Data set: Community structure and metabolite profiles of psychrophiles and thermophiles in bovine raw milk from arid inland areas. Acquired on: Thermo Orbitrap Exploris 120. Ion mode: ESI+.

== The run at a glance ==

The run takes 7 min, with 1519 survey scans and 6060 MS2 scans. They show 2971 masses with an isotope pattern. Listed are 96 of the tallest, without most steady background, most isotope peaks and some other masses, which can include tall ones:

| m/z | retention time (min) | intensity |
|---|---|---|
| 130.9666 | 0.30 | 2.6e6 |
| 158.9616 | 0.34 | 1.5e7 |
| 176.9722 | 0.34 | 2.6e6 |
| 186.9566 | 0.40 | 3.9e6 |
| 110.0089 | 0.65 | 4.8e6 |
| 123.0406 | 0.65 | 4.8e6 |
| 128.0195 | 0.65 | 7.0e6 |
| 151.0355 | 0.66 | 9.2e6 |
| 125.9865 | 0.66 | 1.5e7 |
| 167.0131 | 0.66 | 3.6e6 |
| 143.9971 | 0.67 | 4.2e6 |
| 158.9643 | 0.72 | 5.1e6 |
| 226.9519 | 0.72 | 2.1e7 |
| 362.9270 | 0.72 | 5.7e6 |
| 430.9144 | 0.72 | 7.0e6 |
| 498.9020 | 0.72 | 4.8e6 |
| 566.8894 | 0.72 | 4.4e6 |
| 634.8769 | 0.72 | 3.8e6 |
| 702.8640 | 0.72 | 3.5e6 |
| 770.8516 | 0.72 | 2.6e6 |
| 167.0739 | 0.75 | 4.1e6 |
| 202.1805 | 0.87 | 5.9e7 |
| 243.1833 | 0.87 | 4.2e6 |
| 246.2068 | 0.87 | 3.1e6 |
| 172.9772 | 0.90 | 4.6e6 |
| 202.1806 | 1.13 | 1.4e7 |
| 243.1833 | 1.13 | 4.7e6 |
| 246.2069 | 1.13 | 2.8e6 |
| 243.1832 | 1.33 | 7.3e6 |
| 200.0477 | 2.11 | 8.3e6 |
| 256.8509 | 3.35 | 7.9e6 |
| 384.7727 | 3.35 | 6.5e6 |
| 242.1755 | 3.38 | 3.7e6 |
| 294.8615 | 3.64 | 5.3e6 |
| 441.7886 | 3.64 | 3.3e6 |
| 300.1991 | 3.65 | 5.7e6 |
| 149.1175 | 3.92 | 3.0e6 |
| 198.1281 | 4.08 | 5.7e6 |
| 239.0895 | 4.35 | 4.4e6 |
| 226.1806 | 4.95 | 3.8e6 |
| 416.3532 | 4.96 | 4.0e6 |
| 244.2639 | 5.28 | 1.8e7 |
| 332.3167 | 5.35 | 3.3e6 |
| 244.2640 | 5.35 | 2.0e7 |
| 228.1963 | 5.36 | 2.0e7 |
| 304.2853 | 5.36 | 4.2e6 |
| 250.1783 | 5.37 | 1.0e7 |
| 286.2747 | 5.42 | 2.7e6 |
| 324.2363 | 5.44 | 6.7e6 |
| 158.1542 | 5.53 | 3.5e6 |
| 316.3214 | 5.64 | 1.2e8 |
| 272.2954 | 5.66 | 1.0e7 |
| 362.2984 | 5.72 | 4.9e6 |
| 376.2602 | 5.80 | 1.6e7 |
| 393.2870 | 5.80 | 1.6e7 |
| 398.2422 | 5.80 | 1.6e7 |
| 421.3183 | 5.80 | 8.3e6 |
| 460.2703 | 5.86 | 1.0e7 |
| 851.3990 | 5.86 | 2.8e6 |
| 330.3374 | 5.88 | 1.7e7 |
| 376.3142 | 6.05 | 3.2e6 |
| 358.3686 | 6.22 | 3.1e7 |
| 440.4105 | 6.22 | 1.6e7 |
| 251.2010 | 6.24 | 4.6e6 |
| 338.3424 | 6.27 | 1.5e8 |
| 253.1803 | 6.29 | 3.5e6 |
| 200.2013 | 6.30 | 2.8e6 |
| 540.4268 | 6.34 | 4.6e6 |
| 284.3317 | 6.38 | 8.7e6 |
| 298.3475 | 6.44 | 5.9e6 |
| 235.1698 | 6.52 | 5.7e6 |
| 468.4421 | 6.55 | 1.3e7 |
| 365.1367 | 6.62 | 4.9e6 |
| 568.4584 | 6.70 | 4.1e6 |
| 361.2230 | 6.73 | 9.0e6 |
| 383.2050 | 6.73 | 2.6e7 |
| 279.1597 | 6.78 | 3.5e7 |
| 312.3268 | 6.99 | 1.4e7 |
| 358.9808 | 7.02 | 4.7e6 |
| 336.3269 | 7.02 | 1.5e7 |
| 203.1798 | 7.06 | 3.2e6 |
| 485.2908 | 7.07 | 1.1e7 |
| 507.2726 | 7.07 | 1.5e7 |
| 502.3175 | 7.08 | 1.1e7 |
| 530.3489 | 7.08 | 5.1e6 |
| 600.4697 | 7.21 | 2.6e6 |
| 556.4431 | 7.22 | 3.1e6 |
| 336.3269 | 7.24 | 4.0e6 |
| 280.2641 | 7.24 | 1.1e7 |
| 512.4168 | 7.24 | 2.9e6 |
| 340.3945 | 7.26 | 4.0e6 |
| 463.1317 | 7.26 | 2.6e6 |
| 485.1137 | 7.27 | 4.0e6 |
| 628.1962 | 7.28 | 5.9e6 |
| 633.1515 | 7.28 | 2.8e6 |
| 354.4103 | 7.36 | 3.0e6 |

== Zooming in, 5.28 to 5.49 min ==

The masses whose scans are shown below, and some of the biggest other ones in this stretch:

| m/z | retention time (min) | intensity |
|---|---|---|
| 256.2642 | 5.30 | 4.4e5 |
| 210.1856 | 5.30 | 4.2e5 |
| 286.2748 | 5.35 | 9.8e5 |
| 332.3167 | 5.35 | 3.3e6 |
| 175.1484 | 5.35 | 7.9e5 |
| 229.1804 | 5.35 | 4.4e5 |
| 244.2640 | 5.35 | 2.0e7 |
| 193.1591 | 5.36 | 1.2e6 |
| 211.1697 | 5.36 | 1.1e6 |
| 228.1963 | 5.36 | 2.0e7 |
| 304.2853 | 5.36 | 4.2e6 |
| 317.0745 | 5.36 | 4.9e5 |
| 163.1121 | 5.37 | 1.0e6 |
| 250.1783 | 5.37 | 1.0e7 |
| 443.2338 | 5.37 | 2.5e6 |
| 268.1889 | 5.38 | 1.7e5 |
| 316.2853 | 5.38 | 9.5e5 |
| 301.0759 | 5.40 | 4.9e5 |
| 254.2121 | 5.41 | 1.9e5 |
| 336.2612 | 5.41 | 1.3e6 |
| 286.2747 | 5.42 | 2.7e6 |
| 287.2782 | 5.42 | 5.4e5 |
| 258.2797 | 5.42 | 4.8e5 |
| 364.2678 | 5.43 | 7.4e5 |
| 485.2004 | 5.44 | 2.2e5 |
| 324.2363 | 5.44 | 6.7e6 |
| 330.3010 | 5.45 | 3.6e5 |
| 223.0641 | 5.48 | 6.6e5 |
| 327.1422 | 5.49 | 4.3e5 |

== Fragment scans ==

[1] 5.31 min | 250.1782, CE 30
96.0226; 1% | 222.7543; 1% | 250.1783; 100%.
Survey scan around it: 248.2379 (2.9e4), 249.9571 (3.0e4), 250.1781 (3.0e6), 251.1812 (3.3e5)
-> Composition C13H25NNaO2+; not identified further. This ion alone may not settle the call.

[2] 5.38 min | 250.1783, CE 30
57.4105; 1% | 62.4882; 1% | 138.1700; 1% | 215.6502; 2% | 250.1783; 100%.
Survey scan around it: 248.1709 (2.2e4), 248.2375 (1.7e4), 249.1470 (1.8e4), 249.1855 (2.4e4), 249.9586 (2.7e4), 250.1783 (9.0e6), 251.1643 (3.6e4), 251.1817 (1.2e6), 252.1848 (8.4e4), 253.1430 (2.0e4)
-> Composition C13H25NNaO2+; not identified further. This ion alone may not settle the call.

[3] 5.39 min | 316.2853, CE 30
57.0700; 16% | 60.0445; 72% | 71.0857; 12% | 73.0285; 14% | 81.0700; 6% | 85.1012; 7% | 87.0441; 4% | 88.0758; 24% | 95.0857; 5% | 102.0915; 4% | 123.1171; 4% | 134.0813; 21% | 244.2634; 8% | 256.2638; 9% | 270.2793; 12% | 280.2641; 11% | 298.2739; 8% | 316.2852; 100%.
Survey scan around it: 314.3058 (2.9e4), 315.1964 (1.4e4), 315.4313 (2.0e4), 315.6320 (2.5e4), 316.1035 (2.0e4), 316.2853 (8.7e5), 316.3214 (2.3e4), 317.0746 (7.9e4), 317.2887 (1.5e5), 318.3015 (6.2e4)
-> Ion C18H38NO3+, likely [M+H]+ of C18H37NO3; structure open. Confidence 0.78.
Peak formulas, by exact mass: 57.0700 = C4H9+ | 60.0445 = C2H6NO+ | 71.0857 = C5H11+ | 73.0285 = C3H5O2+ | 81.0700 = C6H9+ | 85.1012 = C6H13+ | 87.0441 = C4H7O2+ | 88.0758 = C4H10NO+ | 95.0857 = C7H11+ | 102.0915 = C5H12NO+ | 123.1171 = C9H15+ | 134.0813 = C5H12NO3+ | 244.2634 = C15H34NO+ loss of C3H4O2 | 256.2638 = C16H34NO+ loss of C2H4O2 | 270.2793 = C17H36NO+ loss of CH2O2 | 280.2641 = C18H34NO+ loss of 2 H2O | 298.2739 = C18H36NO2+ loss of H2O | 316.2852 = precursor

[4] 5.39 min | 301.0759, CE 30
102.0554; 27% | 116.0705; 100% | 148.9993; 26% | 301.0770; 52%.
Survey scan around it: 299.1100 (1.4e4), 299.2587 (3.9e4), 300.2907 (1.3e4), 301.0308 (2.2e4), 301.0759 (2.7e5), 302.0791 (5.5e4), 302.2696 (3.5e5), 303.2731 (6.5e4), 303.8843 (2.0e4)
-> Tentative composition C18H15NaOP+. This ion alone may not settle the call. Some main peaks are unassigned, so the spectrum may be mixed.

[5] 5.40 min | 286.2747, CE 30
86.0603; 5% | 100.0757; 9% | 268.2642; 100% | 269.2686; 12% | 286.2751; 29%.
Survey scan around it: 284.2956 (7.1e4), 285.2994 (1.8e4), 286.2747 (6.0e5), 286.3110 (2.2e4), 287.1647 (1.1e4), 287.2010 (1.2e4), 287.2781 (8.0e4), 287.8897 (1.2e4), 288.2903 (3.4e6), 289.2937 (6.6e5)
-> Ion C17H36NO2+, likely [M+H]+ of C17H35NO2; structure open. Confidence 0.88.
Peak formulas, by exact mass: 86.0603 = C4H8NO+ | 100.0757 = C5H10NO+ | 268.2642 = C17H34NO+ loss of H2O | 286.2751 = precursor

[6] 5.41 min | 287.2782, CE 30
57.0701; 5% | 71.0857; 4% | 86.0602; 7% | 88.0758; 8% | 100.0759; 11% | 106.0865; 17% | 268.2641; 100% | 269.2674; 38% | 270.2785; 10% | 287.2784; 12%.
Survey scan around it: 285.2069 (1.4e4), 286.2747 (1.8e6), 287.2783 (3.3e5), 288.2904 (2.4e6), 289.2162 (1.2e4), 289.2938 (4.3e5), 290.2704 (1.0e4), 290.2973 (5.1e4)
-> Tentative composition C17H36NO2+. The selected precursor is its M+1 isotope peak. Confidence 0.82.

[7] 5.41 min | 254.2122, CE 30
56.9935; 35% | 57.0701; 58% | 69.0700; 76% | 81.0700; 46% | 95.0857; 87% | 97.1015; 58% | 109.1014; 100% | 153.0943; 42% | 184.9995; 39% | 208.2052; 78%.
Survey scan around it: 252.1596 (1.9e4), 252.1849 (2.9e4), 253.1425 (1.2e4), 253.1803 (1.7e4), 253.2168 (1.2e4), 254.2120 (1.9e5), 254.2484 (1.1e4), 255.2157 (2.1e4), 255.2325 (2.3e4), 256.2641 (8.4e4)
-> Composition C15H28NO2+; not identified further. Confidence 1.00.
Peak formulas, by exact mass: 57.0701 = C4H9+ | 69.0700 = C5H9+ | 81.0700 = C6H9+ | 95.0857 = C7H11+ | 97.1015 = C7H13+ | 109.1014 = C8H13+

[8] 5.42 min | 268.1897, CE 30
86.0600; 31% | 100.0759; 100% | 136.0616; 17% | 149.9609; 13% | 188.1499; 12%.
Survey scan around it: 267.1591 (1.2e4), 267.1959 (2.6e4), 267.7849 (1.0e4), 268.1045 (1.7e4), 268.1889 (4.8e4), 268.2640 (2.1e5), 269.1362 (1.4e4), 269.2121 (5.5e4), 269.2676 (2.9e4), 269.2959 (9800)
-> Small ions: 136.0616 C5H6N5+, 100.0759 C5H10NO+, 86.0600 C4H8NO+. The spectrum may be mixed.

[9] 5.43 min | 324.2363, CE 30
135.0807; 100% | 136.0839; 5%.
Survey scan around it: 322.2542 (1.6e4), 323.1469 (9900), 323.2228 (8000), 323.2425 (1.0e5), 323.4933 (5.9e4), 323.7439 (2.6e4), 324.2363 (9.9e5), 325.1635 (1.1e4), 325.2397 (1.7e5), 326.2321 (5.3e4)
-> Formula C19H33NOS ([M+H]+), rings plus double bonds: 4. No structure assigned.
Peak formulas, by exact mass: 135.0807 = C9H11O+

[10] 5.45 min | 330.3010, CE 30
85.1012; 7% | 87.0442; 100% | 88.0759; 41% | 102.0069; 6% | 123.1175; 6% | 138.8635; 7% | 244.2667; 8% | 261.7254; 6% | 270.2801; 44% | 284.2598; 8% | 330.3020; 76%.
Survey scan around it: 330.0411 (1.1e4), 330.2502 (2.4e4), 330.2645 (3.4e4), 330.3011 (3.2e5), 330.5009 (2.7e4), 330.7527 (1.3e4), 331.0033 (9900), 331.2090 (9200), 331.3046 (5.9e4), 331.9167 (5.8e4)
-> Composition C19H40NO3+; not identified further. Confidence 0.98.
Peak formulas, by exact mass: 85.1012 = C6H13+ | 87.0442 = C4H7O2+ | 88.0759 = C4H10NO+ | 123.1175 = C9H15+ | 270.2801 = C17H36NO+ loss of C2H4O2 | 284.2598 = C17H34NO2+ loss of C2H6O | 330.3020 = precursor
Structure candidates for C19H39NO3 [M+H]+, most likely first: CCCCCCCCCCCCCN(CCO)CCOC(C)=O (in silico) (0.14) | other (0.86)

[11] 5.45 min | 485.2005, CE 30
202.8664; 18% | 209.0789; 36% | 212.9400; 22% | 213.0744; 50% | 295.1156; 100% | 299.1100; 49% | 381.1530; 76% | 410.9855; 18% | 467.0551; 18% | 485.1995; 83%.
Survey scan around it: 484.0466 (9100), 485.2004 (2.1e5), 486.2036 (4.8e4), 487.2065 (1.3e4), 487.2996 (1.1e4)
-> Ion C21H34NaO11+, likely [M+Na]+ of C21H34O11; structure open. Confidence 0.95.
Peak formulas, by exact mass: 209.0789 = C9H14NaO4+ | 213.0744 = C8H14NaO5+ | 295.1156 = C13H20NaO6+ | 299.1100 = C12H20NaO7+ | 381.1530 = C17H26NaO8+ | 485.1995 = precursor
Structure candidates for C21H34O11 [M+Na]+, most likely first: COC(=O)CC(C)OC(=O)CC(C)OC(=O)CC(C)OC(=O)CC(C)OC(=O)CC(C)O (in silico) (0.23) | other (0.77)

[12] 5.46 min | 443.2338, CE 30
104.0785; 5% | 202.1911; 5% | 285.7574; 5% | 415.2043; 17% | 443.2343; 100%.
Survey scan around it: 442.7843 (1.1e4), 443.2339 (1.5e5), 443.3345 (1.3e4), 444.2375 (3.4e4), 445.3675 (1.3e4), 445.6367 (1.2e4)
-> Tentative composition C28H31N2O3+.

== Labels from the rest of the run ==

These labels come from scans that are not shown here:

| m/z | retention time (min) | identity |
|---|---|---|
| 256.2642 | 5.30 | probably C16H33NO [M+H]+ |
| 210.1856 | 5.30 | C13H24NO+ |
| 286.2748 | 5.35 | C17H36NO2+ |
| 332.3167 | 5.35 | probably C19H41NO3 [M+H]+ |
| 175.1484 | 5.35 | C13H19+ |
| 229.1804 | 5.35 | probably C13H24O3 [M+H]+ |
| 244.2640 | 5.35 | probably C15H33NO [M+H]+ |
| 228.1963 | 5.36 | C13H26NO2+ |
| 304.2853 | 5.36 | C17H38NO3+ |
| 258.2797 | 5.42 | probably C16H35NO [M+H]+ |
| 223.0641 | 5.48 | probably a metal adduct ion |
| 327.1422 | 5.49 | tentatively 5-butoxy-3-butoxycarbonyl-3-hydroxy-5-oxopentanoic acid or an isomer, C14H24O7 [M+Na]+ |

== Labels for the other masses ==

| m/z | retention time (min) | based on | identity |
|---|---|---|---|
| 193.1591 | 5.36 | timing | probably [M+H-2H2O]+ of the molecule that gives 229.1804 (C13H24O3) |
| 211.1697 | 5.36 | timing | probably [M+H-H2O]+ of the molecule that gives 229.1804 (C13H24O3) |
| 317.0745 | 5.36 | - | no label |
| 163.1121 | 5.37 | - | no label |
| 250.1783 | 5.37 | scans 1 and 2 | probably C13H25NNaO2+ |
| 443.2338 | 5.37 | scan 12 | tentatively C28H31N2O3+ |
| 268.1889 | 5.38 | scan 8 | no label |
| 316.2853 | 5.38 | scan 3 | probably C18H37NO3 [M+H]+ |
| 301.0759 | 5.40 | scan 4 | tentatively C18H15NaOP+ (the spectrum may be mixed) |
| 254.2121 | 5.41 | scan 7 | C15H28NO2+ |
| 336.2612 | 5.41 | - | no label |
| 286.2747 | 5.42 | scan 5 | probably C17H35NO2 [M+H]+ |
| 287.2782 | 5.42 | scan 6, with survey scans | probably an isotope peak of 286.2747 |
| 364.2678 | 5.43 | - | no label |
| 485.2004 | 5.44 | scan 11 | probably C21H34O11 [M+Na]+ |
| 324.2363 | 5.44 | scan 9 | probably C19H33NOS [M+H]+ |
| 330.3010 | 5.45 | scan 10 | C19H40NO3+ |

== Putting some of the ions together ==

- At 5.35 min, 3 masses probably come from one molecule, C13H24O3: 229.1804 [M+H]+, 211.1697 [M+H-H2O]+ and 193.1591 [M+H-2H2O]+.